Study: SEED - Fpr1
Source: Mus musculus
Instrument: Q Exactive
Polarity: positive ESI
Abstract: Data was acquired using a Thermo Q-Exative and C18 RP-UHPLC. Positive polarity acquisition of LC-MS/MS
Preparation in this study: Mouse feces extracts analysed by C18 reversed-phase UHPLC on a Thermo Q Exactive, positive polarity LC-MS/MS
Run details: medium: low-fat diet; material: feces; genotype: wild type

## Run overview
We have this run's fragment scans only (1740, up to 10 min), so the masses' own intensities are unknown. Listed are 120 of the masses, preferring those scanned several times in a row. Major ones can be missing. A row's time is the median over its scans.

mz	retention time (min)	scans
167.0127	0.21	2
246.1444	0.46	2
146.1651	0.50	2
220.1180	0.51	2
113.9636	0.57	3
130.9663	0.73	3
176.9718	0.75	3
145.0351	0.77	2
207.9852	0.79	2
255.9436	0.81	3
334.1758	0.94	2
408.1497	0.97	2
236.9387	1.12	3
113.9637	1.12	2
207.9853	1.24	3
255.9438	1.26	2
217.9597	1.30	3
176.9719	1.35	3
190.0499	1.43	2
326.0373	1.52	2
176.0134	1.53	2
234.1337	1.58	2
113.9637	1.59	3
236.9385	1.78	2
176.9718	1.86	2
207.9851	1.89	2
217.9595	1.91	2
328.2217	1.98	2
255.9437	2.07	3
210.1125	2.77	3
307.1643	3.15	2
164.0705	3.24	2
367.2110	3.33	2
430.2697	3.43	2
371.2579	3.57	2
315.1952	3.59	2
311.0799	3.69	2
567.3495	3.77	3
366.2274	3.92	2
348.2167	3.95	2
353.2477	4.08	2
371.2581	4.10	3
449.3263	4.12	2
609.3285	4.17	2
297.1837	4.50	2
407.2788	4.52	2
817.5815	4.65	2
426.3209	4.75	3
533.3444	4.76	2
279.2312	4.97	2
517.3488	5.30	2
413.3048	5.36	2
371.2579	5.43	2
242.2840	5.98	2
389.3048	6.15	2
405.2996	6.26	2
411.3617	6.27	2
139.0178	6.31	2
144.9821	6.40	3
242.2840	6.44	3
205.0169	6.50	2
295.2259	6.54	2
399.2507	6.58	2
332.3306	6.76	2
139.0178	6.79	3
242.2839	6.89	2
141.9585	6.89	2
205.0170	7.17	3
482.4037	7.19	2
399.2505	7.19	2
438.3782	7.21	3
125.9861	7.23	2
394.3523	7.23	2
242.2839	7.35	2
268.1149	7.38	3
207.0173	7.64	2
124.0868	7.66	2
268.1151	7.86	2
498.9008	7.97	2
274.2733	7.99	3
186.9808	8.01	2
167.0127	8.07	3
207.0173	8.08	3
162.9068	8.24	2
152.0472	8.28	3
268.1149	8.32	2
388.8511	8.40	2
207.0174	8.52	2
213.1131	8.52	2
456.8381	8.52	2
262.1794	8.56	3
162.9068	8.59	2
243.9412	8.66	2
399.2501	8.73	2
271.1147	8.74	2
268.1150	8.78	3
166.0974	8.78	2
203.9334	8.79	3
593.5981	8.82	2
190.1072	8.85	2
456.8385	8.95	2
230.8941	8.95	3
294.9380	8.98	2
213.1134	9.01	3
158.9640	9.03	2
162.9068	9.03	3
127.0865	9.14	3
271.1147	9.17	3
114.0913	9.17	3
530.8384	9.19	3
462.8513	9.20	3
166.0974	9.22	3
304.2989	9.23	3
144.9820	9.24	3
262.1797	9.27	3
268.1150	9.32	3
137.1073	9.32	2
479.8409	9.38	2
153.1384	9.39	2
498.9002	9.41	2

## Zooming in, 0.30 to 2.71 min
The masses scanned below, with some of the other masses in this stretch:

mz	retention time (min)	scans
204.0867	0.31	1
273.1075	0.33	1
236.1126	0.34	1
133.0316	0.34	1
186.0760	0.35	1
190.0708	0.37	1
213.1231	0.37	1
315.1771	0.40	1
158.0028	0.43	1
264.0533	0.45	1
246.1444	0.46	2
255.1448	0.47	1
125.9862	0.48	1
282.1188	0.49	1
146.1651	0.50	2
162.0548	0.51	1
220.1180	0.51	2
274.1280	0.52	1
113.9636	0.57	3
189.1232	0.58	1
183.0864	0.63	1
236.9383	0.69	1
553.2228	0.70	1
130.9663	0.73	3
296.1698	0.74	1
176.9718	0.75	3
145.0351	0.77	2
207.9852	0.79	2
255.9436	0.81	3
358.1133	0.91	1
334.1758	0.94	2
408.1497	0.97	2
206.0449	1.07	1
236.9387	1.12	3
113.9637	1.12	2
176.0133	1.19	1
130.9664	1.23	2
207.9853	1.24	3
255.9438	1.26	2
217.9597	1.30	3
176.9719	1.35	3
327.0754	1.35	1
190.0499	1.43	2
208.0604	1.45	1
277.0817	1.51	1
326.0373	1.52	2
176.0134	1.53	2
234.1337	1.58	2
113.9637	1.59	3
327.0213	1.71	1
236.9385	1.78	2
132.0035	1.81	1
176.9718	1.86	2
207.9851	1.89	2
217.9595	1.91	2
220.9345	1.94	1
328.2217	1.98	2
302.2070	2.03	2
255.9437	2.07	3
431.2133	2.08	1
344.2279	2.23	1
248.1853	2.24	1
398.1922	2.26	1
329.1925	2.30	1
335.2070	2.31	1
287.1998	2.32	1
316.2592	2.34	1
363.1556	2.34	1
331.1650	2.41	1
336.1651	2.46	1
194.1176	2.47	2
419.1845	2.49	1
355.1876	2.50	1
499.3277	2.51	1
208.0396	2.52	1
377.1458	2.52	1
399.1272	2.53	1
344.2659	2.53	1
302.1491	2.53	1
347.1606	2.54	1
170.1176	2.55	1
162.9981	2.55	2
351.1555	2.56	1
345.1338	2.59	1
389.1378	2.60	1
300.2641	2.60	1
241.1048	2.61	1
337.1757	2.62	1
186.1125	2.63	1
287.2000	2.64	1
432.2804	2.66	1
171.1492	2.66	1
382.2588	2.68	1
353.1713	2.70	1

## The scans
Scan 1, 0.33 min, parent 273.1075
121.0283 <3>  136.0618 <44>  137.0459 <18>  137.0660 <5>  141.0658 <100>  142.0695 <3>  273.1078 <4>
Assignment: Precursor loses C5H8O4 to 141.0658. By mass alone: 141.0658 C6H9N2O2+, 137.0459 C5H5N4O+, 136.0618 C5H6N5+. No formula scored well. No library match.

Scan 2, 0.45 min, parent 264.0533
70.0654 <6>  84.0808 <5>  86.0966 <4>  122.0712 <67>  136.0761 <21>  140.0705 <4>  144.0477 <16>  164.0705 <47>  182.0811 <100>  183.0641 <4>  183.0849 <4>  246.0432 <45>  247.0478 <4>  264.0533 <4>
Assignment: Best ion formula, uncertain: C9H14NO6S+. Estimated probability 0.56.
Fragment ions: 70.0654 C4H8N+ | 84.0808 C5H10N+ | 86.0966 C5H12N+ | 136.0761 C8H10NO+ | 144.0477 C6H10NOS+ | 164.0705 C9H10NO2+ | 182.0811 C9H12NO3+ | 246.0432 C9H12NO5S+ | 264.0533 C9H14NO6S+ (precursor)

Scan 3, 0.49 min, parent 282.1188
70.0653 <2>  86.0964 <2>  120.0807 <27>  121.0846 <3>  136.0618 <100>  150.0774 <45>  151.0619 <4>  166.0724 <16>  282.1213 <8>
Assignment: C11H16N5O4+; most likely C11H15N5O4 as [M+H]+. No structure assigned. Estimated probability 0.80.
Fragment ions: 120.0807 C8H10N+ | 136.0618 C5H6N5+ | 150.0774 C6H8N5+ | 151.0619 C6H7N4O+ | 166.0724 C6H8N5O+ | 282.1213 C11H16N5O4+ (precursor)

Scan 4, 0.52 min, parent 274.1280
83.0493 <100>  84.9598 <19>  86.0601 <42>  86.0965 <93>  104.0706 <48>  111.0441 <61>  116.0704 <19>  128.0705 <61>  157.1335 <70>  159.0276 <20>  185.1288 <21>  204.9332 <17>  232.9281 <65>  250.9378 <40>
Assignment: Best ion formula, uncertain: C12H20NO6+. Estimated probability 0.53.
Fragment ions: 83.0493 C5H7O+ | 86.0601 C4H8NO+ | 86.0965 C5H12N+ | 104.0706 C4H10NO2+ | 111.0441 C6H7O2+ | 116.0704 C5H10NO2+ | 128.0705 C6H10NO2+

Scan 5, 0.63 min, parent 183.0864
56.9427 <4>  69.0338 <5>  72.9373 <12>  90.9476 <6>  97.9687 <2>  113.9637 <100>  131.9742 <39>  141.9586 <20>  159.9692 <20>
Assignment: Ion formula C6H15O6+; adduct and structure open. Some main peaks are unassigned, so the spectrum may be mixed.

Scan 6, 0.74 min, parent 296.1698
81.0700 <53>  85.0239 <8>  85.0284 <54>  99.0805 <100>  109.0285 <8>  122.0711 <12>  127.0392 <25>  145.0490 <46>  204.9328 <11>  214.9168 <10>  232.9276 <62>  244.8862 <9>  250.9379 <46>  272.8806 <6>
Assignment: By mass alone: 122.0711 C6H8N3+, 109.0285 C6H5O2+, 99.0805 C6H11O+, 85.0284 C4H5O2+, 81.0700 C6H9+. No formula scored well. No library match.

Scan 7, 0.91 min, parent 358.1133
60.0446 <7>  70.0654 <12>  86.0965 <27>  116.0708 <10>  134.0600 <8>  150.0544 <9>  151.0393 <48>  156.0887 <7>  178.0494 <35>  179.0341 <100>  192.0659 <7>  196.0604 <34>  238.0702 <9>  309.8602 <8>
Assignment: Best ion formula, uncertain: C15H20NO9+. This scan alone may not settle the call. Estimated probability 0.90.
Fragment ions: 60.0446 C2H6NO+ | 70.0654 C4H8N+ | 86.0965 C5H12N+ | 116.0708 C5H10NO2+ | 134.0600 C8H8NO+ | 150.0544 C8H8NO2+ | 151.0393 C8H7O3+ | 178.0494 C9H8NO3+ | 179.0341 C9H7O4+ | 192.0659 C10H10NO3+ | 196.0604 C9H10NO4+ | 238.0702 C11H12NO5+

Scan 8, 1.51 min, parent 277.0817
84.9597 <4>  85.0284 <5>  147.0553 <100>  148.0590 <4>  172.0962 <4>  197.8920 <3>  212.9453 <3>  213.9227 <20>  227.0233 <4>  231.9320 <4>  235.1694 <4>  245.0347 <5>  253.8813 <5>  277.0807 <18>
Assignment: By mass alone: 85.0284 C4H5O2+. Candidate ion formulas, none certain: C13H13N2O5+, score 0.11. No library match.

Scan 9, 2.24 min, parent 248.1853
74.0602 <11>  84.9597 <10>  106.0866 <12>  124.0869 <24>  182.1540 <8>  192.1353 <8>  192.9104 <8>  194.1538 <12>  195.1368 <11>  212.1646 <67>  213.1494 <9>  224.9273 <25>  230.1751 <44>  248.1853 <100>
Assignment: C12H26NO4+; most likely C12H25NO4 as [M+H]+. No structure assigned. Estimated probability 0.78.
Candidates for C12H25NO4 [M+H]+, with the chance of each: 8% CCCCCCC(O)C1NC(CO)C(O)C1O | 5% 2-hexyl-6-(hydroxymethyl)piperidine-3,4,5-triol, CCCCCCC1NC(CO)C(O)C(O)C1O | 87% other
Fragment ions: 74.0602 C3H8NO+ | 106.0866 C4H12NO2+ | 182.1540 C11H20NO+ | 194.1538 C12H20NO+ | 212.1646 C12H22NO2+ | 213.1494 C12H21O3+ | 230.1751 C12H24NO3+ | 248.1853 C12H26NO4+ (precursor)

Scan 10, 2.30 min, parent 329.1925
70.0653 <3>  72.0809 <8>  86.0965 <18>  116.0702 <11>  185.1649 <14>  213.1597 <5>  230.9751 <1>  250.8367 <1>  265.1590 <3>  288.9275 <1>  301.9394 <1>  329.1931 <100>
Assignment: By mass alone: 116.0702 C5H10NO2+, 86.0965 C5H12N+, 72.0809 C4H10N+, 70.0653 C4H8N+. No formula scored well. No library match.

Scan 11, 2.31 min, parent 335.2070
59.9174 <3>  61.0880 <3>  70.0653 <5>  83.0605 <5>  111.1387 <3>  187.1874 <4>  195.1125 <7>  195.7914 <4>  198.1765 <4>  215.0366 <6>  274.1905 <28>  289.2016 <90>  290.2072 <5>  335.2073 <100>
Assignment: Precursor loses CH2O2 to 289.2016. Candidate ion formulas, none certain: C17H27N4O3+, score 0.75. The first would be C17H26N4O3 as [M+H]+. Assuming C17H27N4O3+: peaks explained: 289.2016 C16H25N4O+, 274.1905 C16H24N3O+, 195.1125 C10H15N2O2+, 83.0605 C4H7N2+, 70.0653 C4H8N+. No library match.

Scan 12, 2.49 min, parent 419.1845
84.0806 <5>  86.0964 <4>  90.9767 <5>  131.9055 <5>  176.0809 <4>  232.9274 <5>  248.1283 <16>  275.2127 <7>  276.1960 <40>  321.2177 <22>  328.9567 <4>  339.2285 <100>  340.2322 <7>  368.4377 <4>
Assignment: Precursor loses SO3 to 339.2285. Candidate ion formulas, none certain: C18H31N2O7S+, score 0.52. Assuming C18H31N2O7S+: peaks explained: 339.2285 C18H31N2O4+, 321.2177 C18H29N2O3+, 276.1960 C17H26NO2+, 275.2127 C17H27N2O+, 248.1283 C14H18NO3+, 86.0964 C5H12N+, 84.0806 C5H10N+. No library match.

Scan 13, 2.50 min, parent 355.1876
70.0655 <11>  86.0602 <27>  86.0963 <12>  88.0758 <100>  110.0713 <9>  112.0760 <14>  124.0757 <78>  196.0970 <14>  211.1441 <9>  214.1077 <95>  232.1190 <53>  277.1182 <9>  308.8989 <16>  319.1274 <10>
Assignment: By mass alone: 124.0757 C7H10NO+, 112.0760 C6H10NO+, 110.0713 C5H8N3+, 88.0758 C4H10NO+, 86.0963 C5H12N+, 86.0602 C4H8NO+, 70.0655 C4H8N+. No formula scored well. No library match.

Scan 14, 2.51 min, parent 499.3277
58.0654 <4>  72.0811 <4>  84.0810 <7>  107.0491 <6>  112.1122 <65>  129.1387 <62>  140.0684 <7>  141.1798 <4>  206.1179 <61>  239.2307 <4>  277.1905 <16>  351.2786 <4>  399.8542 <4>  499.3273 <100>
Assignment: [M+H]+ of C28H42N4O4; a weak lead is O=C(CCc1ccccc1O)NCCCNCCCCNCCCNC(=O)CCc1ccccc1O or something close to it. Estimated probability 0.51.
Candidates for C28H42N4O4 [M+H]+, with the chance of each: 17% O=C(CCc1ccccc1O)NCCCNCCCCNCCCNC(=O)CCc1ccccc1O | 7% NCCCNCCCCN(CCCNC(=O)CCc1ccc(O)cc1)C(=O)CCc1ccc(O)cc1 (in silico) | 4% O=C(CCc1ccc(O)cc1)NCCCNCCCCNCCCNC(=O)CCc1ccc(O)cc1 | 72% other
Fragment ions: 58.0654 C3H8N+ | 72.0811 C4H10N+ | 84.0810 C5H10N+ | 107.0491 C7H7O+ | 112.1122 C7H14N+ | 129.1387 C7H17N2+ | 140.0684 C5H8N4O+• | 206.1179 C12H16NO2+ | 277.1905 C16H25N2O2+ | 351.2786 C24H35N2+ | 499.3273 C28H43N4O4+ (precursor)

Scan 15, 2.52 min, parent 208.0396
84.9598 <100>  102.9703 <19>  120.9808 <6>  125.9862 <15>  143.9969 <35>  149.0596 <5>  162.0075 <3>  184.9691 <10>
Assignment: Reads as calcium adduct ion (CaC7H10N3O2+). Estimated probability 0.80.

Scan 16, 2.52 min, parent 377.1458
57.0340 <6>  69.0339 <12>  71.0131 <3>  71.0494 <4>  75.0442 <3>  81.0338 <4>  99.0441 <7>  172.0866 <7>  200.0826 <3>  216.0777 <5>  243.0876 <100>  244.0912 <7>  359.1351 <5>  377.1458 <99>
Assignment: Putatively Riboflavin (C17H20N4O6, [M+H]+): Cc1cc2nc3c(O)nc(=O)nc-3n(CC(O)C(O)C(O)CO)c2cc1C.
Fragment ions: 57.0340 C3H5O+ | 69.0339 C4H5O+ | 71.0131 C3H3O2+ | 71.0494 C4H7O+ | 75.0442 C3H7O2+ | 81.0338 C5H5O+ | 99.0441 C5H7O2+ | 172.0866 C10H10N3+ | 200.0826 C11H10N3O+ | 243.0876 C12H11N4O2+ | 359.1351 C17H19N4O5+ | 377.1458 C17H21N4O6+ (precursor)

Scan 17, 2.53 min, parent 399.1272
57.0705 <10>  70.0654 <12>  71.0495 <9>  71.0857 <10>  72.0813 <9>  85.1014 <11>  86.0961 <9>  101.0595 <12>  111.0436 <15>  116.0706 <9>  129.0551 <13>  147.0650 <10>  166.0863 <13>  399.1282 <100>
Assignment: Appears at about the same time as scan 16, and together they fit one molecule, C17H20N4O6, as [M+H]+ there and [M+Na]+ here. Likely Riboflavin, Cc1cc2nc3c(=O)[nH]c(=O)nc-3n(CC(O)C(O)C(O)CO)c2cc1C (C17H20N4O6, [M+Na]+). This scan alone may not settle the call. Estimated probability 0.80.
Candidates for C17H20N4O6 [M+Na]+, with the chance of each: 80% Riboflavin, Cc1cc2nc3c(=O)[nH]c(=O)nc-3n(CC(O)C(O)C(O)CO)c2cc1C | 20% other
Fragment ions: 57.0705 C4H9+ | 70.0654 C4H8N+ | 71.0495 C4H7O+ | 71.0857 C5H11+ | 72.0813 C4H10N+ | 85.1014 C6H13+ | 86.0961 C5H12N+ | 101.0595 C5H9O2+ | 111.0436 C6H7O2+ | 116.0706 C5H10NO2+ | 129.0551 C6H9O3+ | 166.0863 C9H12NO2+ | 399.1282 C17H20N4NaO6+ (precursor)

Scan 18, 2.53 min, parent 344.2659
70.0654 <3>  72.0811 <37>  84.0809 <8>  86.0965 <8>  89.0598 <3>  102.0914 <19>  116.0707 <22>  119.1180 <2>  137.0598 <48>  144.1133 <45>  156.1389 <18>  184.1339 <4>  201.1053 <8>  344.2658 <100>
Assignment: By mass alone: 156.1389 C9H18NO+, 144.1133 C6H14N3O+, 116.0707 C5H10NO2+, 102.0914 C5H12NO+, 89.0598 C4H9O2+, 86.0965 C5H12N+, 84.0809 C5H10N+, 72.0811 C4H10N+, 70.0654 C4H8N+. Candidate ion formulas, none certain: C16H34N5O3+, score 0.27. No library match.

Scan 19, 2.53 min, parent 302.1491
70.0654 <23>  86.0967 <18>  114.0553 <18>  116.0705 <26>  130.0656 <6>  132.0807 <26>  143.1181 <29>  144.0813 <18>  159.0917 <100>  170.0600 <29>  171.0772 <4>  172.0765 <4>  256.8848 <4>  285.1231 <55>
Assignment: Likely trp-pro, NC(Cc1c[nH]c2ccccc12)C(=O)N1CCCC1C(=O)O or a close isomer (C16H19N3O3, [M+H]+). Estimated probability 0.79.
Fragment ions: 70.0654 C4H8N+ | 86.0967 C5H12N+ | 114.0553 C5H8NO2+ | 116.0705 C5H10NO2+ | 130.0656 C9H8N+ | 132.0807 C9H10N+ | 143.1181 C7H15N2O+ | 144.0813 C10H10N+ | 159.0917 C10H11N2+ | 170.0600 C11H8NO+ | 171.0772 C7H11N2O3+ | 285.1231 C16H17N2O3+

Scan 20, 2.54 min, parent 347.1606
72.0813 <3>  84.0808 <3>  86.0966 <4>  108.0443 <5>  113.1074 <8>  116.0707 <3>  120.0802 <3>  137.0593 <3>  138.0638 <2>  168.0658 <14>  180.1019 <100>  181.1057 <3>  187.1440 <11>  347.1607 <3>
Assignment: By mass alone: 168.0658 C8H10NO3+, 113.1074 C6H13N2+. Candidate ion formulas, none certain: C18H23N2O5+, score 0.40. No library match.

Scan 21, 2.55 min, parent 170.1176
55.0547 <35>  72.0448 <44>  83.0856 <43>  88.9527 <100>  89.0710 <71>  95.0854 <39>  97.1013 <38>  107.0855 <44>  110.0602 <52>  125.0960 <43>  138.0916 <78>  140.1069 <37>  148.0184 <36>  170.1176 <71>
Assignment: Ion formula C9H16NO2+; adduct and structure open. Estimated probability 0.99.
Fragment ions: 55.0547 C4H7+ | 72.0448 C3H6NO+ | 83.0856 C6H11+ | 95.0854 C7H11+ | 97.1013 C7H13+ | 107.0855 C8H11+ | 110.0602 C6H8NO+ | 125.0960 C8H13O+ | 138.0916 C8H12NO+ | 140.1069 C8H14NO+ | 170.1176 C9H16NO2+ (precursor)

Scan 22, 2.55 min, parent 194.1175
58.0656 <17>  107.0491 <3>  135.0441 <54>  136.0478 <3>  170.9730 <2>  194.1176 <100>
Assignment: [M]+ of C11H16NO2; best candidate, uncertain: (4-carboxyphenyl)methyl-trimethylazanium, C[N+](C)(C)Cc1ccc(C(=O)O)cc1. Estimated probability 0.57.
Candidates for C11H16NO2 [M]+, with the chance of each: 57% (4-carboxyphenyl)methyl-trimethylazanium, C[N+](C)(C)Cc1ccc(C(=O)O)cc1 | 6% (3-carboxyphenyl)methyl-trimethylazanium, C[N+](C)(C)Cc1cccc(C(=O)O)c1 | 37% other
Fragment ions: 58.0656 C3H8N+ | 107.0491 C7H7O+ | 135.0441 C8H7O2+ | 194.1176 C11H16NO2+ (precursor)

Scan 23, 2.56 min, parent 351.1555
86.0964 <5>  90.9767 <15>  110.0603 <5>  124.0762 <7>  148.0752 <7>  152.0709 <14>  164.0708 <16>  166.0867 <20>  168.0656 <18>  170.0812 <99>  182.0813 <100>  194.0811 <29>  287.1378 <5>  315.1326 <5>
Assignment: Best ion formula, uncertain: C17H23N2O6+. This scan alone may not settle the call. Estimated probability 0.55.
Fragment ions: 86.0964 C5H12N+ | 110.0603 C6H8NO+ | 124.0762 C7H10NO+ | 148.0752 C9H10NO+ | 152.0709 C8H10NO2+ | 164.0708 C9H10NO2+ | 166.0867 C9H12NO2+ | 168.0656 C8H10NO3+ | 170.0812 C8H12NO3+ | 182.0813 C9H12NO3+ | 194.0811 C10H12NO3+ | 315.1326 C17H19N2O4+

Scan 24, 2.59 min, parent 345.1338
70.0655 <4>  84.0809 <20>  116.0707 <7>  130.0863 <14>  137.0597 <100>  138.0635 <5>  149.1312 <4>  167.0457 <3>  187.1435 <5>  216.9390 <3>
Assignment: By mass alone: 130.0863 C6H12NO2+, 116.0707 C5H10NO2+, 84.0809 C5H10N+. No formula scored well. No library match.

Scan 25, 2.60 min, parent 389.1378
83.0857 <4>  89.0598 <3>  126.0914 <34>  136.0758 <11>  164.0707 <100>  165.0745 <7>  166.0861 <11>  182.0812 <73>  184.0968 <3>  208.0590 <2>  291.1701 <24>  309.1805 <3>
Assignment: By mass alone: 136.0758 C8H10NO+, 126.0914 C7H12NO+. Candidate ion formulas, none certain: C16H25N2O7S+, score 0.37. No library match.

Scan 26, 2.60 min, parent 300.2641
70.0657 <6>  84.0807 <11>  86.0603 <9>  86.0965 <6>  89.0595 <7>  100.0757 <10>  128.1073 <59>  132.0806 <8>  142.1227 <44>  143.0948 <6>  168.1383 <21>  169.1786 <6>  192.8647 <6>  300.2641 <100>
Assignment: Best ion formula, uncertain: C16H34N3O2+. This scan alone may not settle the call. Estimated probability 0.90.
Fragment ions: 70.0657 C4H8N+ | 84.0807 C5H10N+ | 86.0603 C4H8NO+ | 86.0965 C5H12N+ | 100.0757 C5H10NO+ | 128.1073 C7H14NO+ | 132.0806 C9H10N+ | 142.1227 C8H16NO+ | 168.1383 C10H18NO+ | 300.2641 C16H34N3O2+ (precursor)

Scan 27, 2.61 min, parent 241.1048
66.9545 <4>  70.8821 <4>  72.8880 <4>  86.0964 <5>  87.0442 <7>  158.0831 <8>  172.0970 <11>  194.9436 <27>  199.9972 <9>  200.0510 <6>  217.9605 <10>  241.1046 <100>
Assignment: By mass alone: 172.0970 C8H14NO3+, 87.0442 C4H7O2+, 86.0964 C5H12N+. No formula scored well. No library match.

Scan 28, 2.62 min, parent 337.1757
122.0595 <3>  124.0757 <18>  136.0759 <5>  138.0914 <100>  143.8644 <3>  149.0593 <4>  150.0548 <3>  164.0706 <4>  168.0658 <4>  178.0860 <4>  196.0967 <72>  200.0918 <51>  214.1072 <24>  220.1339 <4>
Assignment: Candidate ion formulas, none certain: C17H25N2O5+, score 0.83. The first would be C17H24N2O5 as [M+H]+. Assuming C17H25N2O5+: fragments: 214.1072 C10H16NO4+, 200.0918 C9H14NO4+, 196.0967 C10H14NO3+, 178.0860 C10H12NO2+, 168.0658 C8H10NO3+, 164.0706 C9H10NO2+, 149.0593 C9H9O2+, 138.0914 C8H12NO+, 136.0759 C8H10NO+, 124.0757 C7H10NO+. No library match.

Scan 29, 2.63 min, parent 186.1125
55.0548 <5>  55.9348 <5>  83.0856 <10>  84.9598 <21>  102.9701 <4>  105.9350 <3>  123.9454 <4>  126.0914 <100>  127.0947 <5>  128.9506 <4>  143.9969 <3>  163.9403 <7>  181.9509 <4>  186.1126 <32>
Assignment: C9H16NO3+; most likely C9H15NO3 as [M+H]+. No structure assigned. This scan alone may not settle the call. Estimated probability 0.72.
Fragment ions: 55.0548 C4H7+ | 83.0856 C6H11+ | 126.0914 C7H12NO+ | 186.1126 C9H16NO3+ (precursor)

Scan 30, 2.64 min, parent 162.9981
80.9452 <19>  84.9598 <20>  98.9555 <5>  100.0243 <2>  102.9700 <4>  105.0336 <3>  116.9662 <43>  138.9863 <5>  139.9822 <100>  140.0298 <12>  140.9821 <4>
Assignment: Likely inorganic or metal-containing ion. Estimated probability 0.80.

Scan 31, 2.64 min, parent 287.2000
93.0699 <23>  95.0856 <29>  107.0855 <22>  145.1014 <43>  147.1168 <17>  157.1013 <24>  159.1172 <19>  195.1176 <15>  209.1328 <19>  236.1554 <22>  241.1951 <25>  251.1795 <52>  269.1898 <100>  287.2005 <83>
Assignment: Ion formula C19H27O2+; adduct and structure open. Estimated probability 0.98.
Fragment ions: 93.0699 C7H9+ | 95.0856 C7H11+ | 107.0855 C8H11+ | 145.1014 C11H13+ | 147.1168 C11H15+ | 157.1013 C12H13+ | 159.1172 C12H15+ | 209.1328 C16H17+ | 236.1554 C18H20+• | 241.1951 C18H25+ | 251.1795 C19H23+ | 269.1898 C19H25O+ | 287.2005 C19H27O2+ (precursor)

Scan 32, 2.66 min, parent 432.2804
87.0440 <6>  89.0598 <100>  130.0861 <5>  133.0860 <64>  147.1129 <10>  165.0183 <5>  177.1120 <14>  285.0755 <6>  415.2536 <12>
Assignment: Likely Nonaethylene glycol, OCCOCCOCCOCCOCCOCCOCCOCCOCCO (C18H38O10, [M+NH4]+). Estimated probability 0.87. Class: Organooxygen compounds.
Candidates for C18H38O10 [M+NH4]+, with the chance of each: 87% Nonaethylene glycol, OCCOCCOCCOCCOCCOCCOCCOCCOCCO | 13% other
Fragment ions: 87.0440 C4H7O2+ | 89.0598 C4H9O2+ | 133.0860 C6H13O3+ | 165.0183 C8H5O4+ | 177.1120 C8H17O4+ | 415.2536 C18H39O10+

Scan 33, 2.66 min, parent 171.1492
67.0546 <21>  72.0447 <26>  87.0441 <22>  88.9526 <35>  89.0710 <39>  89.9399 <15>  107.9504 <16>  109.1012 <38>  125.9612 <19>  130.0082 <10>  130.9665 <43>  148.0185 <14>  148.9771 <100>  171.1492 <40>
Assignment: Best ion formula, uncertain: C9H19N2O+. Some main peaks are unassigned, so the spectrum may be mixed.

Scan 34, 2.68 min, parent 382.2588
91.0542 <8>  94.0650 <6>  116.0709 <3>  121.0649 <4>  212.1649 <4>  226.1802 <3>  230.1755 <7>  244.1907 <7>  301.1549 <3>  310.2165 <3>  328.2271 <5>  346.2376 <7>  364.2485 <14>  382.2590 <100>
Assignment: C21H36NO5+; most likely C21H35NO5 as [M+H]+. No structure assigned. Estimated probability 0.98.
Fragment ions: 91.0542 C7H7+ | 94.0650 C6H8N+ | 116.0709 C5H10NO2+ | 121.0649 C8H9O+ | 212.1649 C12H22NO2+ | 226.1802 C13H24NO2+ | 230.1755 C12H24NO3+ | 244.1907 C13H26NO3+ | 310.2165 C21H28NO+ | 328.2271 C21H30NO2+ | 346.2376 C21H32NO3+ | 364.2485 C21H34NO4+ | 382.2590 C21H36NO5+ (precursor)

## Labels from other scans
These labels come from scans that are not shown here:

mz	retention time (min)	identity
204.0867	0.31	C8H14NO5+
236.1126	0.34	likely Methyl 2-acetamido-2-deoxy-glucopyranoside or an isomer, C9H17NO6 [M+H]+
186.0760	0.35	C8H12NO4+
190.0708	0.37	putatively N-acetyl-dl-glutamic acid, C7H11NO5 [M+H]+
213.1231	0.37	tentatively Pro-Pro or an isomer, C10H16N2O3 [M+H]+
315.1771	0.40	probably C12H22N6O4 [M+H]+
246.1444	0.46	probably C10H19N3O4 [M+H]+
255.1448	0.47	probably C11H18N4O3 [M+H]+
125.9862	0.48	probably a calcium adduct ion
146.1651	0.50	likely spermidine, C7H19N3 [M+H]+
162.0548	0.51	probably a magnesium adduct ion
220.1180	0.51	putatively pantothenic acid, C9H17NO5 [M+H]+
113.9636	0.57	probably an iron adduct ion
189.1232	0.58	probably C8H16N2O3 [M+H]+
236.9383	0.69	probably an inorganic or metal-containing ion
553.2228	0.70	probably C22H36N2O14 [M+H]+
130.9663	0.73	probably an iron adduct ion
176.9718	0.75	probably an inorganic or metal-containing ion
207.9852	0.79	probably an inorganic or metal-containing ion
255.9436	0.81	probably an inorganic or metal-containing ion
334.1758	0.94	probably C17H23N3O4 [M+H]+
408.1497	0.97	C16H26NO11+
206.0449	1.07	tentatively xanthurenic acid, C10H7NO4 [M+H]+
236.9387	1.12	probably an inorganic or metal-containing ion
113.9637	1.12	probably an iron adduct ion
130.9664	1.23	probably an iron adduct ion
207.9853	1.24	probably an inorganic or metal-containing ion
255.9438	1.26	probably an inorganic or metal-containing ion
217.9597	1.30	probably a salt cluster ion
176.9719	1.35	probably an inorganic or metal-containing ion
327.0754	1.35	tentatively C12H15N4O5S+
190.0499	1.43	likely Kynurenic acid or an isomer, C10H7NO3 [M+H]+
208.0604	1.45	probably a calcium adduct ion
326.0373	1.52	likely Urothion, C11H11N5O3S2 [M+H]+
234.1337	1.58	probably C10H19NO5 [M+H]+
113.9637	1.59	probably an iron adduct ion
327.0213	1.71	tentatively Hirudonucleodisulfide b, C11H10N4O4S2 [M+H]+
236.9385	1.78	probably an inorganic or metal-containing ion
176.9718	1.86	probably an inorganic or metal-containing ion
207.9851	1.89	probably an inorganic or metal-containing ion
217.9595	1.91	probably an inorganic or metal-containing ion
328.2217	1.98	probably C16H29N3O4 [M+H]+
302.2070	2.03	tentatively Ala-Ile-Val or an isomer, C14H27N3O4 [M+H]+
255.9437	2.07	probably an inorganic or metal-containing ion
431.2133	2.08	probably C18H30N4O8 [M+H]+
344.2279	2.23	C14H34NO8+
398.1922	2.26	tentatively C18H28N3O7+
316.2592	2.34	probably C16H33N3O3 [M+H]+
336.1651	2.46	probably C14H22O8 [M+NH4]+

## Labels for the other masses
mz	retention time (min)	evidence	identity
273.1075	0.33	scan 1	unassigned
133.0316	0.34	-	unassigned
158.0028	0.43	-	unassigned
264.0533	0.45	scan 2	tentatively C9H14NO6S+
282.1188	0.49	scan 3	probably C11H15N5O4 [M+H]+
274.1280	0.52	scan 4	tentatively C12H20NO6+
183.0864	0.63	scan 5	probably C6H15O6+ (the spectrum may be mixed)
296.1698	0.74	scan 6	unassigned
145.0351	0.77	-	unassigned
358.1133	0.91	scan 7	tentatively C15H20NO9+
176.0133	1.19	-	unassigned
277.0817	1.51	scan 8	unassigned
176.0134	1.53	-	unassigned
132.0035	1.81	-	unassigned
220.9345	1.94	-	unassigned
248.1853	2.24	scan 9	probably C12H25NO4 [M+H]+
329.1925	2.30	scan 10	unassigned
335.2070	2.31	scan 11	unassigned
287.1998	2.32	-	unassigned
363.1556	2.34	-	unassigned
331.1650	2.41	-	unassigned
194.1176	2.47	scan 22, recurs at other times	tentatively (4-carboxyphenyl)methyl-trimethylazanium, C11H16NO2 [M]+, usually a lab contaminant (perhaps background, or a peak's tail)
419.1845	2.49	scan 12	unassigned
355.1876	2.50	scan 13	unassigned
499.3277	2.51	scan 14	tentatively O=C(CCc1ccccc1O)NCCCNCCCCNCCCNC(=O)CCc1ccccc1O or an isomer, C28H42N4O4 [M+H]+
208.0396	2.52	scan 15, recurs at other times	probably a calcium adduct ion (perhaps background, or a peak's tail)
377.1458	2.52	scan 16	putatively Riboflavin, C17H20N4O6 [M+H]+
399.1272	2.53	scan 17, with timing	probably [M+Na]+ of the molecule that gives 377.1458 (putatively Riboflavin)
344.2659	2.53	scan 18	unassigned
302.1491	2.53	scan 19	likely trp-pro or an isomer, C16H19N3O3 [M+H]+
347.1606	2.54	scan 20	unassigned
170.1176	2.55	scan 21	C9H16NO2+
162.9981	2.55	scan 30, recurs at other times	probably an inorganic or metal-containing ion (perhaps background, or a peak's tail)
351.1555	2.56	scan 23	tentatively C17H23N2O6+
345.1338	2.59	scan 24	unassigned
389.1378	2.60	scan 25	unassigned
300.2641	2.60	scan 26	tentatively C16H34N3O2+
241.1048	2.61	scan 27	unassigned
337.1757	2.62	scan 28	unassigned
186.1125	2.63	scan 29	probably C9H15NO3 [M+H]+
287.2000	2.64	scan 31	C19H27O2+
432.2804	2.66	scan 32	likely Nonaethylene glycol, C18H38O10 [M+NH4]+, usually a lab contaminant
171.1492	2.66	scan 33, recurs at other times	tentatively C9H19N2O+ (the spectrum may be mixed) (perhaps background, or a peak's tail)
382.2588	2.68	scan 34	probably C21H35NO5 [M+H]+
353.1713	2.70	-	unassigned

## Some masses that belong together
- At 2.52 min, 2 masses probably come from one molecule, putatively Riboflavin (C17H20N4O6): 377.1458 [M+H]+ and 399.1272 [M+Na]+.